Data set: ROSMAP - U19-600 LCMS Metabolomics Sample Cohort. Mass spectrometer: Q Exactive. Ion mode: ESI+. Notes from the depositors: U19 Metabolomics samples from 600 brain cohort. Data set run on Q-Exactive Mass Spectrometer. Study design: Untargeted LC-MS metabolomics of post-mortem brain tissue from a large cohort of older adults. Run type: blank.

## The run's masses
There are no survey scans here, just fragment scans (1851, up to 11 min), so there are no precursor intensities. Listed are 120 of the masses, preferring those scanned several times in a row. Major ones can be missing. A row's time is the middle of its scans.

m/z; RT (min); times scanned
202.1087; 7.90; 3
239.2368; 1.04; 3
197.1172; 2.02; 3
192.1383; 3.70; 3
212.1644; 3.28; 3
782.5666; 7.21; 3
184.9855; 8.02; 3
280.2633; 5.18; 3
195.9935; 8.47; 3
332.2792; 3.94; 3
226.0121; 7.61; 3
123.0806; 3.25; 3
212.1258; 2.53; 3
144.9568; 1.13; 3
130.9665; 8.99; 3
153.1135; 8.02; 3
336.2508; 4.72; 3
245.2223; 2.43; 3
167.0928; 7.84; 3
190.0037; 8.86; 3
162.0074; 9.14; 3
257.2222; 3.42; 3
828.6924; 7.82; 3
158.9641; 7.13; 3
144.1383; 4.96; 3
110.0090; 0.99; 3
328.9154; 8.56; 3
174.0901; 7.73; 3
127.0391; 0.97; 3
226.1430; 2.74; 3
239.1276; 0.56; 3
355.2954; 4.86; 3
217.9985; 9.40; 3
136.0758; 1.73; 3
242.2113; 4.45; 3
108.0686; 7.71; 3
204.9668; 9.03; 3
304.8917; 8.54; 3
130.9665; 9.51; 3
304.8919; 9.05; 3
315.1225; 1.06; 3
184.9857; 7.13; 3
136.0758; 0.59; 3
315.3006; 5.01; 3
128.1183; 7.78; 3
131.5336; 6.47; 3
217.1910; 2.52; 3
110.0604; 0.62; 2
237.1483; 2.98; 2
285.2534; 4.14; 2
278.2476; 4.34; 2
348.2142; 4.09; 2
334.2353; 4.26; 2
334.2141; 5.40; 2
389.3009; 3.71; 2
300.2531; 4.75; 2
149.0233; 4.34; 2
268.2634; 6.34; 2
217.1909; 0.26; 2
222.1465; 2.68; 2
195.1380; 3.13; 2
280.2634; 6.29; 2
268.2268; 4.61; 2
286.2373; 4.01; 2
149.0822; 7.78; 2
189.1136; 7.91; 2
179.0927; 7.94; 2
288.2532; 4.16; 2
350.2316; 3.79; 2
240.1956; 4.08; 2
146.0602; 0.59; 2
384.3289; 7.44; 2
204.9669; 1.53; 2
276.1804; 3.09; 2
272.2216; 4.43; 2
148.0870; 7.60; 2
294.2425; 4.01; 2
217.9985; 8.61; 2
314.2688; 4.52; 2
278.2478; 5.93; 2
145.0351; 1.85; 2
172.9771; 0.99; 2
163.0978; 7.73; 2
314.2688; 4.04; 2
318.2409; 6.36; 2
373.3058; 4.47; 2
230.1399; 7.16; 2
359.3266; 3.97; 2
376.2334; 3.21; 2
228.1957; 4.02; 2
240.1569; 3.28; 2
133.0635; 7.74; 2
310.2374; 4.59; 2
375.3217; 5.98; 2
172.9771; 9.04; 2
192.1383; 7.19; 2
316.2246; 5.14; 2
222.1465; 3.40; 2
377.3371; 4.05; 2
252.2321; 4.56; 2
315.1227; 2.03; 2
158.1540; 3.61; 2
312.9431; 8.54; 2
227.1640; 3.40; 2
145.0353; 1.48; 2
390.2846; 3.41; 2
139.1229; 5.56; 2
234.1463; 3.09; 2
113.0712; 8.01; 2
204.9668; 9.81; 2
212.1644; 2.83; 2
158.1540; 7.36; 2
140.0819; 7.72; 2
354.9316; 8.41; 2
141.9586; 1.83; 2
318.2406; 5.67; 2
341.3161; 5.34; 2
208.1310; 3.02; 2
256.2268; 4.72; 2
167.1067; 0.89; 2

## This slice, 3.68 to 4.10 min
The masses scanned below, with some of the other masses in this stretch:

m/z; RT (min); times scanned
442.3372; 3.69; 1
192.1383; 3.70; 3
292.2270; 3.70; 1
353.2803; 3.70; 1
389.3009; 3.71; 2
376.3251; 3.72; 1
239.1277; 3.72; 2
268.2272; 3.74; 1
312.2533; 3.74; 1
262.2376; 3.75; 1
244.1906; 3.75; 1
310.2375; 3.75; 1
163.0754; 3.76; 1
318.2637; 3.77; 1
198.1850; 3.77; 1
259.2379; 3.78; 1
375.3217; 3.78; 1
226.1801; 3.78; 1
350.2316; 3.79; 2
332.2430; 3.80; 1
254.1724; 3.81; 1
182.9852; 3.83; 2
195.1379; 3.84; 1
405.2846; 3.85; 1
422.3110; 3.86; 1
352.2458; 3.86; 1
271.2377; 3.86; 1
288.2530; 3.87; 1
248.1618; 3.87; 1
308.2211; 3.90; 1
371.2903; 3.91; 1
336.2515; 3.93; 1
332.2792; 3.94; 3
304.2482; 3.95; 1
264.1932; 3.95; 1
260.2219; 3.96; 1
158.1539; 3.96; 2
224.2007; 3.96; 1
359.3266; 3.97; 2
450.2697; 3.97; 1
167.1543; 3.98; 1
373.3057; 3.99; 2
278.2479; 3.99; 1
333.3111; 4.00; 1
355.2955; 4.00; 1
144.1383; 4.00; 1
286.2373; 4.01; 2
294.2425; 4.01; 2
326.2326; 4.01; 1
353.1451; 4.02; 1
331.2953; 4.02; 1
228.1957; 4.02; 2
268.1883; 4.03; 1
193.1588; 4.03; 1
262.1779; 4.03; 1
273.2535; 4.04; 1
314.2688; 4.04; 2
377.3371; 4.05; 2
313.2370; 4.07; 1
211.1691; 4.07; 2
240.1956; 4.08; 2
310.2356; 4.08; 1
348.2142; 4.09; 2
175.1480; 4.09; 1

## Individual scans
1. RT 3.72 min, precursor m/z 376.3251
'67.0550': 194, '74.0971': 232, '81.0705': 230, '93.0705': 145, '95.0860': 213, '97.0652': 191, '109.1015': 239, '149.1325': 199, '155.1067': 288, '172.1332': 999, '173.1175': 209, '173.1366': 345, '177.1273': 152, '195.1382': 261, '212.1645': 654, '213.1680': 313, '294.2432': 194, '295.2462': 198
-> Small ions: 173.1175 C9H17O3+, 155.1067 C9H15O2+, 149.1325 C11H17+, 109.1015 C8H13+, 97.0652 C6H9O+, 95.0860 C7H11+, 93.0705 C7H9+, 81.0705 C6H9+, 74.0971 C4H12N+.

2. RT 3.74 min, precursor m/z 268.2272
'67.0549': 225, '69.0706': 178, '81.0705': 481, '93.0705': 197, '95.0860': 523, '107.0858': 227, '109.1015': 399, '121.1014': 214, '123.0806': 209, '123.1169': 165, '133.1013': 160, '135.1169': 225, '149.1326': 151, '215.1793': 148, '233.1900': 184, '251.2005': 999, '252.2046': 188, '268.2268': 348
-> Composition C16H30NO2+; not identified further. Estimated probability 0.97.
Assigned peaks: m/z 268.2268 C16H30NO2+ (precursor) | m/z 251.2005 C16H27O2+ loss of NH3 | m/z 233.1900 C16H25O+ loss of H2O + NH3 | m/z 215.1793 C16H23+ loss of 2 H2O + NH3 | m/z 149.1326 C11H17+ loss of C5H13NO2 | m/z 135.1169 C10H15+ loss of C6H15NO2 | m/z 133.1013 C10H13+ | m/z 123.1169 C9H15+ loss of C7H15NO2 | m/z 123.0806 C8H11O+ loss of C8H19NO | m/z 109.1015 C8H13+ loss of C8H17NO2 | m/z 107.0858 C8H11+ loss of C8H19NO2 | m/z 95.0860 C7H11+ loss of C9H19NO2 | m/z 93.0705 C7H9+ loss of C9H21NO2 | m/z 81.0705 C6H9+ loss of C10H21NO2 | m/z 69.0706 C5H9+ loss of C11H21NO2 | m/z 67.0549 C5H7+

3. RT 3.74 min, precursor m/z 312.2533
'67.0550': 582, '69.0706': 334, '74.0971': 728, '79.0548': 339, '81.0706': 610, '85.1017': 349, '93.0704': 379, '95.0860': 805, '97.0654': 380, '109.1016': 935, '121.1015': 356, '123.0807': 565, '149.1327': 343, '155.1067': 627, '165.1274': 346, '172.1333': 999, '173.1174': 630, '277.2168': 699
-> Composition C18H34NO3+; not identified further. Estimated probability 1.00.
Assigned peaks: m/z 277.2168 C18H29O2+ loss of H2O + NH3 | m/z 173.1174 C9H17O3+ loss of C9H17N | m/z 172.1333 C9H18NO2+ loss of C9H16O | m/z 165.1274 C11H17O+ loss of C7H17NO2 | m/z 155.1067 C9H15O2+ loss of C9H19NO | m/z 149.1327 C11H17+ loss of C7H17NO3 | m/z 123.0807 C8H11O+ loss of C10H23NO2 | m/z 109.1016 C8H13+ | m/z 97.0654 C6H9O+ | m/z 95.0860 C7H11+ | m/z 93.0704 C7H9+ | m/z 85.1017 C6H13+ | m/z 81.0706 C6H9+ | m/z 79.0548 C6H7+ | m/z 69.0706 C5H9+ | m/z 67.0550 C5H7+

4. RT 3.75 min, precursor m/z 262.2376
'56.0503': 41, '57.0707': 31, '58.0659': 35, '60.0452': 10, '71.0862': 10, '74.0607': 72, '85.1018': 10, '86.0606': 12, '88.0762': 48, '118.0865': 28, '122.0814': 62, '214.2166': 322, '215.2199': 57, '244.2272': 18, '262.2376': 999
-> Composition C14H32NO3+; not identified further. Estimated probability 0.98.
Assigned peaks: m/z 262.2376 C14H32NO3+ (precursor) | m/z 244.2272 C14H30NO2+ loss of H2O | m/z 214.2166 C13H28NO+ loss of CH4O2 | m/z 122.0814 C4H12NO3+ loss of C10H20 | m/z 118.0865 C5H12NO2+ loss of C9H20O | m/z 88.0762 C4H10NO+ loss of C10H22O2 | m/z 74.0607 C3H8NO+ loss of C11H24O2 | m/z 58.0659 C3H8N+ | m/z 57.0707 C4H9+ | m/z 56.0503 C3H6N+

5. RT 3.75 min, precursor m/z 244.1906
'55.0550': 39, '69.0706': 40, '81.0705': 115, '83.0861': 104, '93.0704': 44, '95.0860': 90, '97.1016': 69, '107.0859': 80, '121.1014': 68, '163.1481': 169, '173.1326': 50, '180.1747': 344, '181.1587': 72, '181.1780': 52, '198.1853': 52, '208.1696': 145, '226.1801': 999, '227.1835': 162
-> C13H26NO3+; most likely C13H25NO3 as [M+H]+. No structure assigned. Estimated probability 0.98. Class: Fatty Acyls.
Assigned peaks: m/z 226.1801 C13H24NO2+ loss of H2O | m/z 208.1696 C13H22NO+ loss of 2 H2O | m/z 198.1853 C12H24NO+ loss of CH2O2 | m/z 181.1587 C12H21O+ loss of CH5NO2 | m/z 180.1747 C12H22N+ loss of CH2O2 + H2O | m/z 173.1326 C13H17+ | m/z 163.1481 C12H19+ | m/z 107.0859 C8H11+ | m/z 97.1016 C7H13+ loss of C6H13NO3 | m/z 95.0860 C7H11+ loss of C6H15NO3 | m/z 93.0704 C7H9+ | m/z 83.0861 C6H11+ loss of C7H15NO3 | m/z 81.0705 C6H9+ loss of C7H17NO3 | m/z 69.0706 C5H9+ loss of C8H17NO3
Candidates for C13H25NO3 [M+H]+, with the chance of each: 13-amino-13-oxotridecanoic acid, NC(=O)CCCCCCCCCCCC(=O)O (in silico) 0.21 | not listed 0.79

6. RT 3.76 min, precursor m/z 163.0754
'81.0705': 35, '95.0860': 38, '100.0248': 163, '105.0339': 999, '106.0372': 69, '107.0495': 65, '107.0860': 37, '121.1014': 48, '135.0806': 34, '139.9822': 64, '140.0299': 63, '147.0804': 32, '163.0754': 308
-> Composition C10H11O2+; not identified further. May be an in-source fragment. Estimated probability 1.00.
Assigned peaks: m/z 163.0754 C10H11O2+ (precursor) | m/z 107.0495 C7H7O+ loss of C3H4O | m/z 105.0339 C7H5O+ loss of C3H6O

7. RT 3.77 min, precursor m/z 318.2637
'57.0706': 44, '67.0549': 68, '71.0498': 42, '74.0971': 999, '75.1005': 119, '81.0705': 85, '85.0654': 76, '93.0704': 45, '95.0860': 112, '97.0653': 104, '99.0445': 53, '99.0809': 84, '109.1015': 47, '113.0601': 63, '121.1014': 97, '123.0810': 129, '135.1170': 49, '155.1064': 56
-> Formula candidates: C17H36NO4+ 0.83. Assuming C17H36NO4+: assigned product ions: 155.1064 C9H15O2+, 135.1170 C10H15+, 123.0810 C8H11O+, 113.0601 C6H9O2+, 109.1015 C8H13+, 99.0809 C6H11O+, 99.0445 C5H7O2+, 97.0653 C6H9O+, 95.0860 C7H11+, 93.0704 C7H9+, 85.0654 C5H9O+, 81.0705 C6H9+, 71.0498 C4H7O+, 67.0549 C5H7+, 57.0706 C4H9+.

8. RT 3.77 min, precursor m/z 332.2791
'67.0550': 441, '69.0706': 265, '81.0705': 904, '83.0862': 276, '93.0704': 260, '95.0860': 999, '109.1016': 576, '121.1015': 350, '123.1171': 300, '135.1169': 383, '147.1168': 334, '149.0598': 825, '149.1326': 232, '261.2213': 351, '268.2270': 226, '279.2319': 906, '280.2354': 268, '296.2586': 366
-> Composition C18H38NO4+; not identified further. Estimated probability 1.00.
Assigned peaks: m/z 296.2586 C18H34NO2+ loss of 2 H2O | m/z 279.2319 C18H31O2+ loss of 2 H2O + NH3 | m/z 268.2270 C16H30NO2+ | m/z 261.2213 C18H29O+ | m/z 149.1326 C11H17+ | m/z 147.1168 C11H15+ | m/z 135.1169 C10H15+ | m/z 123.1171 C9H15+ | m/z 109.1016 C8H13+ | m/z 95.0860 C7H11+ | m/z 93.0704 C7H9+ | m/z 83.0862 C6H11+ | m/z 81.0705 C6H9+ | m/z 69.0706 C5H9+ | m/z 67.0550 C5H7+

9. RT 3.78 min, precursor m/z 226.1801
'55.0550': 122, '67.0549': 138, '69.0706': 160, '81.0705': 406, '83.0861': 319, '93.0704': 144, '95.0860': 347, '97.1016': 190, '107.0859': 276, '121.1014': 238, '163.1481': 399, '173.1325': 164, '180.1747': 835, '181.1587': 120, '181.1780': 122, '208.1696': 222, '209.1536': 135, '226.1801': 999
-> Comes out with scan 5, and the two masses fit one molecule, C13H25NO3, as [M+H]+ there and [M+H-H2O]+ here. The ion is then C13H24NO2+.
Assigned peaks: m/z 226.1801 C13H24NO2+ (precursor) | m/z 181.1587 C12H21O+ loss of CH3NO | m/z 180.1747 C12H22N+ loss of CH2O2 | m/z 163.1481 C12H19+ loss of CH5NO2 | m/z 107.0859 C8H11+ loss of C5H13NO2 | m/z 97.1016 C7H13+ loss of C6H11NO2 | m/z 95.0860 C7H11+ loss of C6H13NO2 | m/z 93.0704 C7H9+ loss of C6H15NO2 | m/z 83.0861 C6H11+ loss of C7H13NO2 | m/z 81.0705 C6H9+ loss of C7H15NO2 | m/z 69.0706 C5H9+ loss of C8H15NO2 | m/z 67.0549 C5H7+ loss of C8H17NO2 | m/z 55.0550 C4H7+ loss of C9H17NO2

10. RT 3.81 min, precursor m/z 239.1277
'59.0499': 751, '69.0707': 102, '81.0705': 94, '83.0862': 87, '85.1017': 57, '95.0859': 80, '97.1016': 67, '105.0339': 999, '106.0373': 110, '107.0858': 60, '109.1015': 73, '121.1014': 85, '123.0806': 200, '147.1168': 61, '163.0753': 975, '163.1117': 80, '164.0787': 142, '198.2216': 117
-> C13H19O4+; most likely C13H18O4 as [M+H]+. No structure assigned. Estimated probability 0.91.
Assigned peaks: m/z 163.1117 C11H15O+ loss of C2H4O3 | m/z 163.0753 C10H11O2+ loss of C3H8O2 | m/z 147.1168 C11H15+ loss of C2H4O4 | m/z 123.0806 C8H11O+ loss of C5H8O3 | m/z 109.1015 C8H13+ loss of C5H6O4 | m/z 107.0858 C8H11+ loss of C5H8O4 | m/z 105.0339 C7H5O+ loss of C6H14O3 | m/z 97.1016 C7H13+ loss of C6H6O4 | m/z 95.0859 C7H11+ loss of C6H8O4 | m/z 85.1017 C6H13+ loss of C7H6O4 | m/z 83.0862 C6H11+ loss of C7H8O4 | m/z 81.0705 C6H9+ loss of C7H10O4 | m/z 69.0707 C5H9+ loss of C8H10O4 | m/z 59.0499 C3H7O+ loss of C10H12O3
Candidates for C13H18O4 [M+H]+, with the chance of each: 2-[2-(2-methoxyethoxy)ethoxy]-1-phenylethanone, COCCOCCOCC(=O)c1ccccc1 0.14 | 1-(2-hydroxypropoxy)propan-2-yl benzoate, CC(O)COCC(C)OC(=O)c1ccccc1 0.09 | not listed 0.77

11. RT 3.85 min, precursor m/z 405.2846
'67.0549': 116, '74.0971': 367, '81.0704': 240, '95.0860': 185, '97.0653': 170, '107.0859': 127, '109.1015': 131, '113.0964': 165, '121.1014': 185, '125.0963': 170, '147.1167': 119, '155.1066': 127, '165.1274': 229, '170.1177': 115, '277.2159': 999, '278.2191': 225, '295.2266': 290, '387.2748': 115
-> Composition C21H41O7+; not identified further. Estimated probability 0.99. Class: Fatty Acyls.
Assigned peaks: m/z 387.2748 C21H39O6+ loss of H2O | m/z 165.1274 C11H17O+ | m/z 155.1066 C9H15O2+ | m/z 147.1167 C11H15+ | m/z 125.0963 C8H13O+ | m/z 113.0964 C7H13O+ | m/z 109.1015 C8H13+ | m/z 107.0859 C8H11+ | m/z 97.0653 C6H9O+ | m/z 95.0860 C7H11+ | m/z 81.0704 C6H9+ | m/z 67.0549 C5H7+

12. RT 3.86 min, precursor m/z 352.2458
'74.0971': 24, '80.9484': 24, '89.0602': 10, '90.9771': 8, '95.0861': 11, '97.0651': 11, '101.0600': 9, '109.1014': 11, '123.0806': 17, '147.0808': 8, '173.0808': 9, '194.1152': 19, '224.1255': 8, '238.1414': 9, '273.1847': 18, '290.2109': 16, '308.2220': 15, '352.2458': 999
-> Ion formula probably C18H35NNaO4+. Estimated probability 0.60.
Assigned peaks: m/z 352.2458 C18H35NNaO4+ (precursor) | m/z 290.2109 C16H29NNaO2+ loss of C2H6O2 | m/z 238.1414 C11H21NNaO3+ loss of C7H14O | m/z 224.1255 C10H19NNaO3+ loss of C8H16O | m/z 194.1152 C9H17NNaO2+ loss of C9H18O2 | m/z 173.0808 C8H13O4+ loss of C10H22NNa | m/z 147.0808 C10H11O+ | m/z 123.0806 C8H11O+ | m/z 109.1014 C8H13+ | m/z 101.0600 C5H9O2+ | m/z 97.0651 C6H9O+ | m/z 95.0861 C7H11+ | m/z 74.0971 C4H12N+
Candidates for C18H35NO4 [M+Na]+, with the chance of each: Thr-C14:0, CCCCCCCCCCCCCC(=O)NC(C(=O)O)C(C)O 0.14 | not listed 0.86

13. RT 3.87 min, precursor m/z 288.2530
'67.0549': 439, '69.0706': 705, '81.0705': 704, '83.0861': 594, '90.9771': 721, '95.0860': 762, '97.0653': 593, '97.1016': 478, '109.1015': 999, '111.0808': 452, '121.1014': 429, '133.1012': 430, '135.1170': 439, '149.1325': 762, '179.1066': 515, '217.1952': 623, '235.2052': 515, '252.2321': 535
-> Composition C16H34NO3+; not identified further. A better scan would help confirm this. Estimated probability 0.96.
Assigned peaks: m/z 252.2321 C16H30NO+ loss of 2 H2O | m/z 217.1952 C16H25+ | m/z 149.1325 C11H17+ | m/z 135.1170 C10H15+ | m/z 133.1012 C10H13+ | m/z 111.0808 C7H11O+ | m/z 109.1015 C8H13+ | m/z 97.1016 C7H13+ loss of C9H21NO3 | m/z 97.0653 C6H9O+ | m/z 95.0860 C7H11+ | m/z 83.0861 C6H11+ | m/z 81.0705 C6H9+ | m/z 69.0706 C5H9+ | m/z 67.0549 C5H7+

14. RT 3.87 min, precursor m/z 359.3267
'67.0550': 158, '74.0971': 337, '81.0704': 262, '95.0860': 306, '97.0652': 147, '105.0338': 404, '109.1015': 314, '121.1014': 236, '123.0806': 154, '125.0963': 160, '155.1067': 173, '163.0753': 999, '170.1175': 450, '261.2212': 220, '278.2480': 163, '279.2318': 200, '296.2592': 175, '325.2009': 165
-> Ion formula probably C20H43N2O3+. The call may need more than this one scan. Estimated probability 0.56.
Assigned peaks: m/z 296.2592 C18H34NO2+ | m/z 278.2480 C18H32NO+ | m/z 170.1175 C9H16NO2+ | m/z 155.1067 C9H15O2+ | m/z 125.0963 C8H13O+ | m/z 123.0806 C8H11O+ | m/z 109.1015 C8H13+ | m/z 105.0338 C7H5O+ | m/z 97.0652 C6H9O+ | m/z 95.0860 C7H11+ | m/z 81.0704 C6H9+ | m/z 74.0971 C4H12N+ | m/z 67.0550 C5H7+

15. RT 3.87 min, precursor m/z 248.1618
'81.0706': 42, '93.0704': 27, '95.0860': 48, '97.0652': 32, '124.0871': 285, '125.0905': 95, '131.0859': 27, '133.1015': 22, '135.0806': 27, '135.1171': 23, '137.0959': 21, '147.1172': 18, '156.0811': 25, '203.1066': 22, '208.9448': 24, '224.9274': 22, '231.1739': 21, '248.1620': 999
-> Composition C13H23NNaO2+; not identified further. This ion alone may not settle the call. Estimated probability 0.97.
Assigned peaks: m/z 248.1620 C13H23NNaO2+ (precursor) | m/z 147.1172 C11H15+ | m/z 137.0959 C9H13O+ loss of C4H10NNaO | m/z 135.1171 C10H15+ loss of C3H8NNaO2 | m/z 135.0806 C9H11O+ | m/z 133.1015 C10H13+ | m/z 131.0859 C10H11+ | m/z 97.0652 C6H9O+ loss of C7H14NNaO | m/z 95.0860 C7H11+ loss of C6H12NNaO2 | m/z 93.0704 C7H9+ loss of C6H14NNaO2 | m/z 81.0706 C6H9+ loss of C7H14NNaO2

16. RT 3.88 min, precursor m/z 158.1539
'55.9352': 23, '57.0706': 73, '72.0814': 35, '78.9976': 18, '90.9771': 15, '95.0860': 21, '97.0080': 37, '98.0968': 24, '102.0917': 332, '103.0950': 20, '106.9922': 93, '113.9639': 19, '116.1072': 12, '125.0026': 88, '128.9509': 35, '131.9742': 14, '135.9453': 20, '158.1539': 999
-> Composition C9H20NO+; not identified further. Estimated probability 1.00.
Assigned peaks: m/z 158.1539 C9H20NO+ (precursor) | m/z 102.0917 C5H12NO+ loss of C4H8 | m/z 98.0968 C6H12N+ loss of C3H8O | m/z 95.0860 C7H11+ | m/z 72.0814 C4H10N+ loss of C5H10O | m/z 57.0706 C4H9+ loss of C5H11NO

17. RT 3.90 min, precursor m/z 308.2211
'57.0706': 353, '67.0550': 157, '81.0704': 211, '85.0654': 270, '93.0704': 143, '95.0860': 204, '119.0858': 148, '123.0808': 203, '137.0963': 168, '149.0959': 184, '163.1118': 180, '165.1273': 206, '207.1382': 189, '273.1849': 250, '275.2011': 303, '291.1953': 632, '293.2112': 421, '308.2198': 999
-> Losses from the precursor: NH3 to 291.1953, H2O + NH3 to 273.1849. Small ions: 163.1118 C11H15O+, 137.0963 C9H13O+, 123.0808 C8H11O+, 119.0858 C9H11+, 95.0860 C7H11+, 93.0704 C7H9+, 85.0654 C5H9O+, 81.0704 C6H9+.

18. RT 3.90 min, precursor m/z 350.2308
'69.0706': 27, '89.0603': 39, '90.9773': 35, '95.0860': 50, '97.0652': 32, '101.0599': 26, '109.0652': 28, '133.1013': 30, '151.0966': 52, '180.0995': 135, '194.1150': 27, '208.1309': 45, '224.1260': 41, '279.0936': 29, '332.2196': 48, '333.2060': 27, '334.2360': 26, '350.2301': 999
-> Ion formula probably C18H33NNaO4+. A better scan would help confirm this. Estimated probability 0.83.
Assigned peaks: m/z 350.2301 C18H33NNaO4+ (precursor) | m/z 224.1260 C10H19NNaO3+ loss of C8H14O | m/z 208.1309 C10H19NNaO2+ loss of C8H14O2 | m/z 194.1150 C9H17NNaO2+ loss of C9H16O2 | m/z 180.0995 C8H15NNaO2+ loss of C10H18O2 | m/z 151.0966 C6H15O4+ loss of C12H18NNa | m/z 133.1013 C10H13+ | m/z 109.0652 C7H9O+ | m/z 101.0599 C5H9O2+ | m/z 97.0652 C6H9O+ | m/z 95.0860 C7H11+ | m/z 69.0706 C5H9+

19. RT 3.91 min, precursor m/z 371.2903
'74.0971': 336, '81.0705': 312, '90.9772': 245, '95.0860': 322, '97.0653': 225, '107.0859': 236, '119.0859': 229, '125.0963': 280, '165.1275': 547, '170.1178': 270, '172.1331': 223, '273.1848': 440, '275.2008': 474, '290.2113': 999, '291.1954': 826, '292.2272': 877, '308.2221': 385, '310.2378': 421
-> Small ions: 170.1178 C9H16NO2+, 165.1275 C11H17O+, 125.0963 C8H13O+, 119.0859 C9H11+, 107.0859 C8H11+, 97.0653 C6H9O+, 95.0860 C7H11+, 81.0705 C6H9+, 74.0971 C4H12N+.

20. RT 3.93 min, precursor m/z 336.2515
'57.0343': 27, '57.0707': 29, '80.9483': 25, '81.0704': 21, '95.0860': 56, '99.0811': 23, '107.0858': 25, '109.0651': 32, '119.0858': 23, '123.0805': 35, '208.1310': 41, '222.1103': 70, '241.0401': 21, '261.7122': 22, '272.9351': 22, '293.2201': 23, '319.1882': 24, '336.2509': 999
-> Composition C18H35NNaO3+; not identified further. This ion alone may not settle the call. Estimated probability 0.94.
Assigned peaks: m/z 336.2509 C18H35NNaO3+ (precursor) | m/z 222.1103 C10H17NNaO3+ loss of C8H18 | m/z 208.1310 C10H19NNaO2+ loss of C8H16O | m/z 123.0805 C8H11O+ | m/z 119.0858 C9H11+ | m/z 109.0651 C7H9O+ | m/z 107.0858 C8H11+ | m/z 99.0811 C6H11O+ | m/z 95.0860 C7H11+ | m/z 81.0704 C6H9+ | m/z 57.0707 C4H9+ | m/z 57.0343 C3H5O+

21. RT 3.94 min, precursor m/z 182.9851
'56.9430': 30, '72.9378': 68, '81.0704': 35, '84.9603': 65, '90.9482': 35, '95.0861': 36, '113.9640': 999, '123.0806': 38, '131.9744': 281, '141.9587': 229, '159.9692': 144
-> Reads as inorganic or metal-containing ion. Estimated probability 0.80.

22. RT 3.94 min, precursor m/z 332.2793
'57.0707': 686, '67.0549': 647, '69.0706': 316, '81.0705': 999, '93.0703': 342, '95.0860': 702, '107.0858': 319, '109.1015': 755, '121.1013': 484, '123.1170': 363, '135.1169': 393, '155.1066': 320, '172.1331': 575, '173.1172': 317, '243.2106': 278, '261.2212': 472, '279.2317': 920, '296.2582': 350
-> Composition C18H38NO4+; not identified further. Estimated probability 1.00.
Assigned peaks: m/z 261.2212 C18H29O+ | m/z 243.2106 C18H27+ | m/z 173.1172 C9H17O3+ loss of C9H21NO | m/z 172.1331 C9H18NO2+ loss of C9H20O2 | m/z 155.1066 C9H15O2+ | m/z 135.1169 C10H15+ | m/z 123.1170 C9H15+ | m/z 109.1015 C8H13+ | m/z 107.0858 C8H11+ | m/z 95.0860 C7H11+ | m/z 93.0703 C7H9+ | m/z 81.0705 C6H9+ | m/z 69.0706 C5H9+ | m/z 67.0549 C5H7+ | m/z 57.0707 C4H9+

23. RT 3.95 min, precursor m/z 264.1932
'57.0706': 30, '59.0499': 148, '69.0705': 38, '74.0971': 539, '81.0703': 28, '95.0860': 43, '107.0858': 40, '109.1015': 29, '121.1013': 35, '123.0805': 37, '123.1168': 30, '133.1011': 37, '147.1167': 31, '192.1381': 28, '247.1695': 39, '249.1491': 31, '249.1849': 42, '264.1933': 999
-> Small ions: 123.1168 C9H15+, 109.1015 C8H13+, 95.0860 C7H11+, 81.0703 C6H9+, 74.0971 C4H12N+, 69.0705 C5H9+.

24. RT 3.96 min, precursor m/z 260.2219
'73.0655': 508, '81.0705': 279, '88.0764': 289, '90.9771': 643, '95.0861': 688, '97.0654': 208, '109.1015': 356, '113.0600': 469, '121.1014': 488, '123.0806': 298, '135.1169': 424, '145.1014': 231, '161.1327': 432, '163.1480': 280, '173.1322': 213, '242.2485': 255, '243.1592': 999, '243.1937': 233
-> Ion formula probably C14H30NO3+. Estimated probability 0.77.
Assigned peaks: m/z 163.1480 C12H19+ | m/z 161.1327 C12H17+ | m/z 135.1169 C10H15+ | m/z 123.0806 C8H11O+ | m/z 113.0600 C6H9O2+ | m/z 109.1015 C8H13+ | m/z 97.0654 C6H9O+ | m/z 95.0861 C7H11+ | m/z 81.0705 C6H9+ | m/z 73.0655 C4H9O+ loss of C10H21NO2

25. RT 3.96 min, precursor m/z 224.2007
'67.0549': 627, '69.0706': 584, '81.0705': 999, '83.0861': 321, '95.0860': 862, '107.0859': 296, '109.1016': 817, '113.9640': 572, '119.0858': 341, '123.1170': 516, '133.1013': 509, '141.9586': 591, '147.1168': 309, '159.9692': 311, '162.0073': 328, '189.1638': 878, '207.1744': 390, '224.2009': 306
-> A weak lead: FA 14:2 amide, C14H25NO, [M+H]+. Estimated probability 0.61.
Assigned peaks: m/z 224.2009 C14H26NO+ (precursor) | m/z 207.1744 C14H23O+ loss of NH3 | m/z 189.1638 C14H21+ loss of H2O + NH3 | m/z 147.1168 C11H15+ | m/z 123.1170 C9H15+ loss of C5H11NO | m/z 119.0858 C9H11+ | m/z 109.1016 C8H13+ loss of C6H13NO | m/z 107.0859 C8H11+ loss of C6H15NO | m/z 95.0860 C7H11+ loss of C7H15NO | m/z 83.0861 C6H11+ loss of C8H15NO | m/z 81.0705 C6H9+ loss of C8H17NO | m/z 69.0706 C5H9+ loss of C9H17NO | m/z 67.0549 C5H7+ loss of C9H19NO

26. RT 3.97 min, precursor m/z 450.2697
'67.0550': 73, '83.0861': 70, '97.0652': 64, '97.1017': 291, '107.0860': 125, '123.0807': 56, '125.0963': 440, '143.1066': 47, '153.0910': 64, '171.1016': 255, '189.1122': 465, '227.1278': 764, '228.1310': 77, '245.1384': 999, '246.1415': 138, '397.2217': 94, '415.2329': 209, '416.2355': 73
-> Ion formula probably C21H40NO9+.
Assigned peaks: m/z 415.2329 C21H35O8+ loss of H2O + NH3 | m/z 245.1384 C12H21O5+ | m/z 227.1278 C12H19O4+ | m/z 189.1122 C9H17O4+ | m/z 171.1016 C9H15O3+ | m/z 153.0910 C9H13O2+ | m/z 143.1066 C8H15O2+ | m/z 125.0963 C8H13O+ | m/z 123.0807 C8H11O+ | m/z 107.0860 C8H11+ | m/z 97.1017 C7H13+ | m/z 97.0652 C6H9O+ | m/z 83.0861 C6H11+ | m/z 67.0550 C5H7+

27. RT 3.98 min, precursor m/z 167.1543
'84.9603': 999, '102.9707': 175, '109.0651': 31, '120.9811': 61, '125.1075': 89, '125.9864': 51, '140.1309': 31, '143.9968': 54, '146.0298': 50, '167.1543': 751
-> Ion formula probably C10H19N2+. The call may need more than this one scan. Much of the strong signal is not assigned to this ion.

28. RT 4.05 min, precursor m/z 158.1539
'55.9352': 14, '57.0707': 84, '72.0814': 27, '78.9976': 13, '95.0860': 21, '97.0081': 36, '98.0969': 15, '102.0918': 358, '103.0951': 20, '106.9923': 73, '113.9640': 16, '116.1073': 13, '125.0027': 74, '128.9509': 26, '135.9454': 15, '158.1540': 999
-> Composition C9H20NO+; not identified further. Estimated probability 1.00.
Assigned peaks: m/z 158.1540 C9H20NO+ (precursor) | m/z 102.0918 C5H12NO+ loss of C4H8 | m/z 98.0969 C6H12N+ loss of C3H8O | m/z 95.0860 C7H11+ | m/z 72.0814 C4H10N+ loss of C5H10O | m/z 57.0707 C4H9+ loss of C5H11NO

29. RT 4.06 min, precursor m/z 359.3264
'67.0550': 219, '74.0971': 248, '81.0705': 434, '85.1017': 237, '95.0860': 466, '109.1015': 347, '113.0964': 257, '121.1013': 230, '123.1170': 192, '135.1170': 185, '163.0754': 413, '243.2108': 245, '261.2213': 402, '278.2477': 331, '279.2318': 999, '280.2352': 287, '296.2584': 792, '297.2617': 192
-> Small ions: 135.1170 C10H15+, 123.1170 C9H15+, 113.0964 C7H13O+, 109.1015 C8H13+, 95.0860 C7H11+, 85.1017 C6H13+, 81.0705 C6H9+, 74.0971 C4H12N+.

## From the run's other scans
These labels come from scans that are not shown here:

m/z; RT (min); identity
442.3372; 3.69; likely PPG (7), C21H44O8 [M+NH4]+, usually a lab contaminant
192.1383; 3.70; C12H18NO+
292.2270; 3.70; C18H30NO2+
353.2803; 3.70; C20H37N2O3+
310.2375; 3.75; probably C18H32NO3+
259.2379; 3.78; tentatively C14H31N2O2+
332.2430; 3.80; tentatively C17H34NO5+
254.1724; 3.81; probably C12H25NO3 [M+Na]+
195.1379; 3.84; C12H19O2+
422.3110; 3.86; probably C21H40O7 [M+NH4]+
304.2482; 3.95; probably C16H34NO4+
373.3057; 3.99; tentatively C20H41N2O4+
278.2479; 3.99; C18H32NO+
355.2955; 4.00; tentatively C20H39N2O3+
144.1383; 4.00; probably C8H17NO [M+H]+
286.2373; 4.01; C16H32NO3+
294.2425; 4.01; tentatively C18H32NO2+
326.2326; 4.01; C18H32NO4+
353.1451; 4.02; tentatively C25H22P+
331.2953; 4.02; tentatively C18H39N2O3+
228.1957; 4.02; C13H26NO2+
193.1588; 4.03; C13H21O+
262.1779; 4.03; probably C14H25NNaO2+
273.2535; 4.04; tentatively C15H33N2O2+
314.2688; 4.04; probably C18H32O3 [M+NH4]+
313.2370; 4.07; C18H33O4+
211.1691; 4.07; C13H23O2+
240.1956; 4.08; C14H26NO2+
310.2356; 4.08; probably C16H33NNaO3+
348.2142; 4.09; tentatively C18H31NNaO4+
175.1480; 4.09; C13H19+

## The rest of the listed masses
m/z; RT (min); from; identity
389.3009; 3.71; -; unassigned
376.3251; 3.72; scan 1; unassigned
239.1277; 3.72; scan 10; probably C13H18O4 [M+H]+
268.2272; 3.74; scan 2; C16H30NO2+
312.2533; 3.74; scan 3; C18H34NO3+
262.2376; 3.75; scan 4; C14H32NO3+
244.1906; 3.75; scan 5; probably C13H25NO3 [M+H]+
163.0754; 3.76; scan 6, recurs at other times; C10H11O2+ (perhaps background, or a peak's tail)
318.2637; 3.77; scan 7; unassigned
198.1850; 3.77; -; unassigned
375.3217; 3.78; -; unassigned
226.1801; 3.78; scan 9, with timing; probably [M+H-H2O]+ of the molecule that gives 244.1906 (C13H25NO3)
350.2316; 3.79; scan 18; tentatively C18H33NNaO4+
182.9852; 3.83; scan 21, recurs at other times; probably an inorganic or metal-containing ion (perhaps background, or a peak's tail)
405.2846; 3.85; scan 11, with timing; probably [M+H]+ of the molecule that gives 422.3110 (C21H40O7)
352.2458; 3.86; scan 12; tentatively C18H35NNaO4+
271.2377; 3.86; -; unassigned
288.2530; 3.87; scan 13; probably C16H34NO3+
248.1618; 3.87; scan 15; probably C13H23NNaO2+
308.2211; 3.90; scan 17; unassigned
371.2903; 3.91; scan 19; unassigned
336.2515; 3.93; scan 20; probably C18H35NNaO3+
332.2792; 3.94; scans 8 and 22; C18H38NO4+
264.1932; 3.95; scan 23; unassigned
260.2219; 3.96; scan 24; tentatively C14H30NO3+
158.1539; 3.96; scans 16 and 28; C9H20NO+
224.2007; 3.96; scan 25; tentatively FA 14:2 amide, C14H25NO [M+H]+
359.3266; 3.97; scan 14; tentatively C20H43N2O3+
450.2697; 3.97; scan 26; tentatively C21H40NO9+
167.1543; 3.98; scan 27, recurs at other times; tentatively C10H19N2+ (the spectrum may be mixed) (perhaps background, or a peak's tail)
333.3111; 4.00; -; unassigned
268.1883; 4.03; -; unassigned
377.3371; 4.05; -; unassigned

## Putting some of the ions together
- At 3.75 min, 2 masses probably come from one molecule, C13H25NO3: 244.1906 [M+H]+ and 226.1801 [M+H-H2O]+.
- At 3.86 min, 2 masses probably come from one molecule, C21H40O7: 422.3110 [M+NH4]+ and 405.2846 [M+H]+.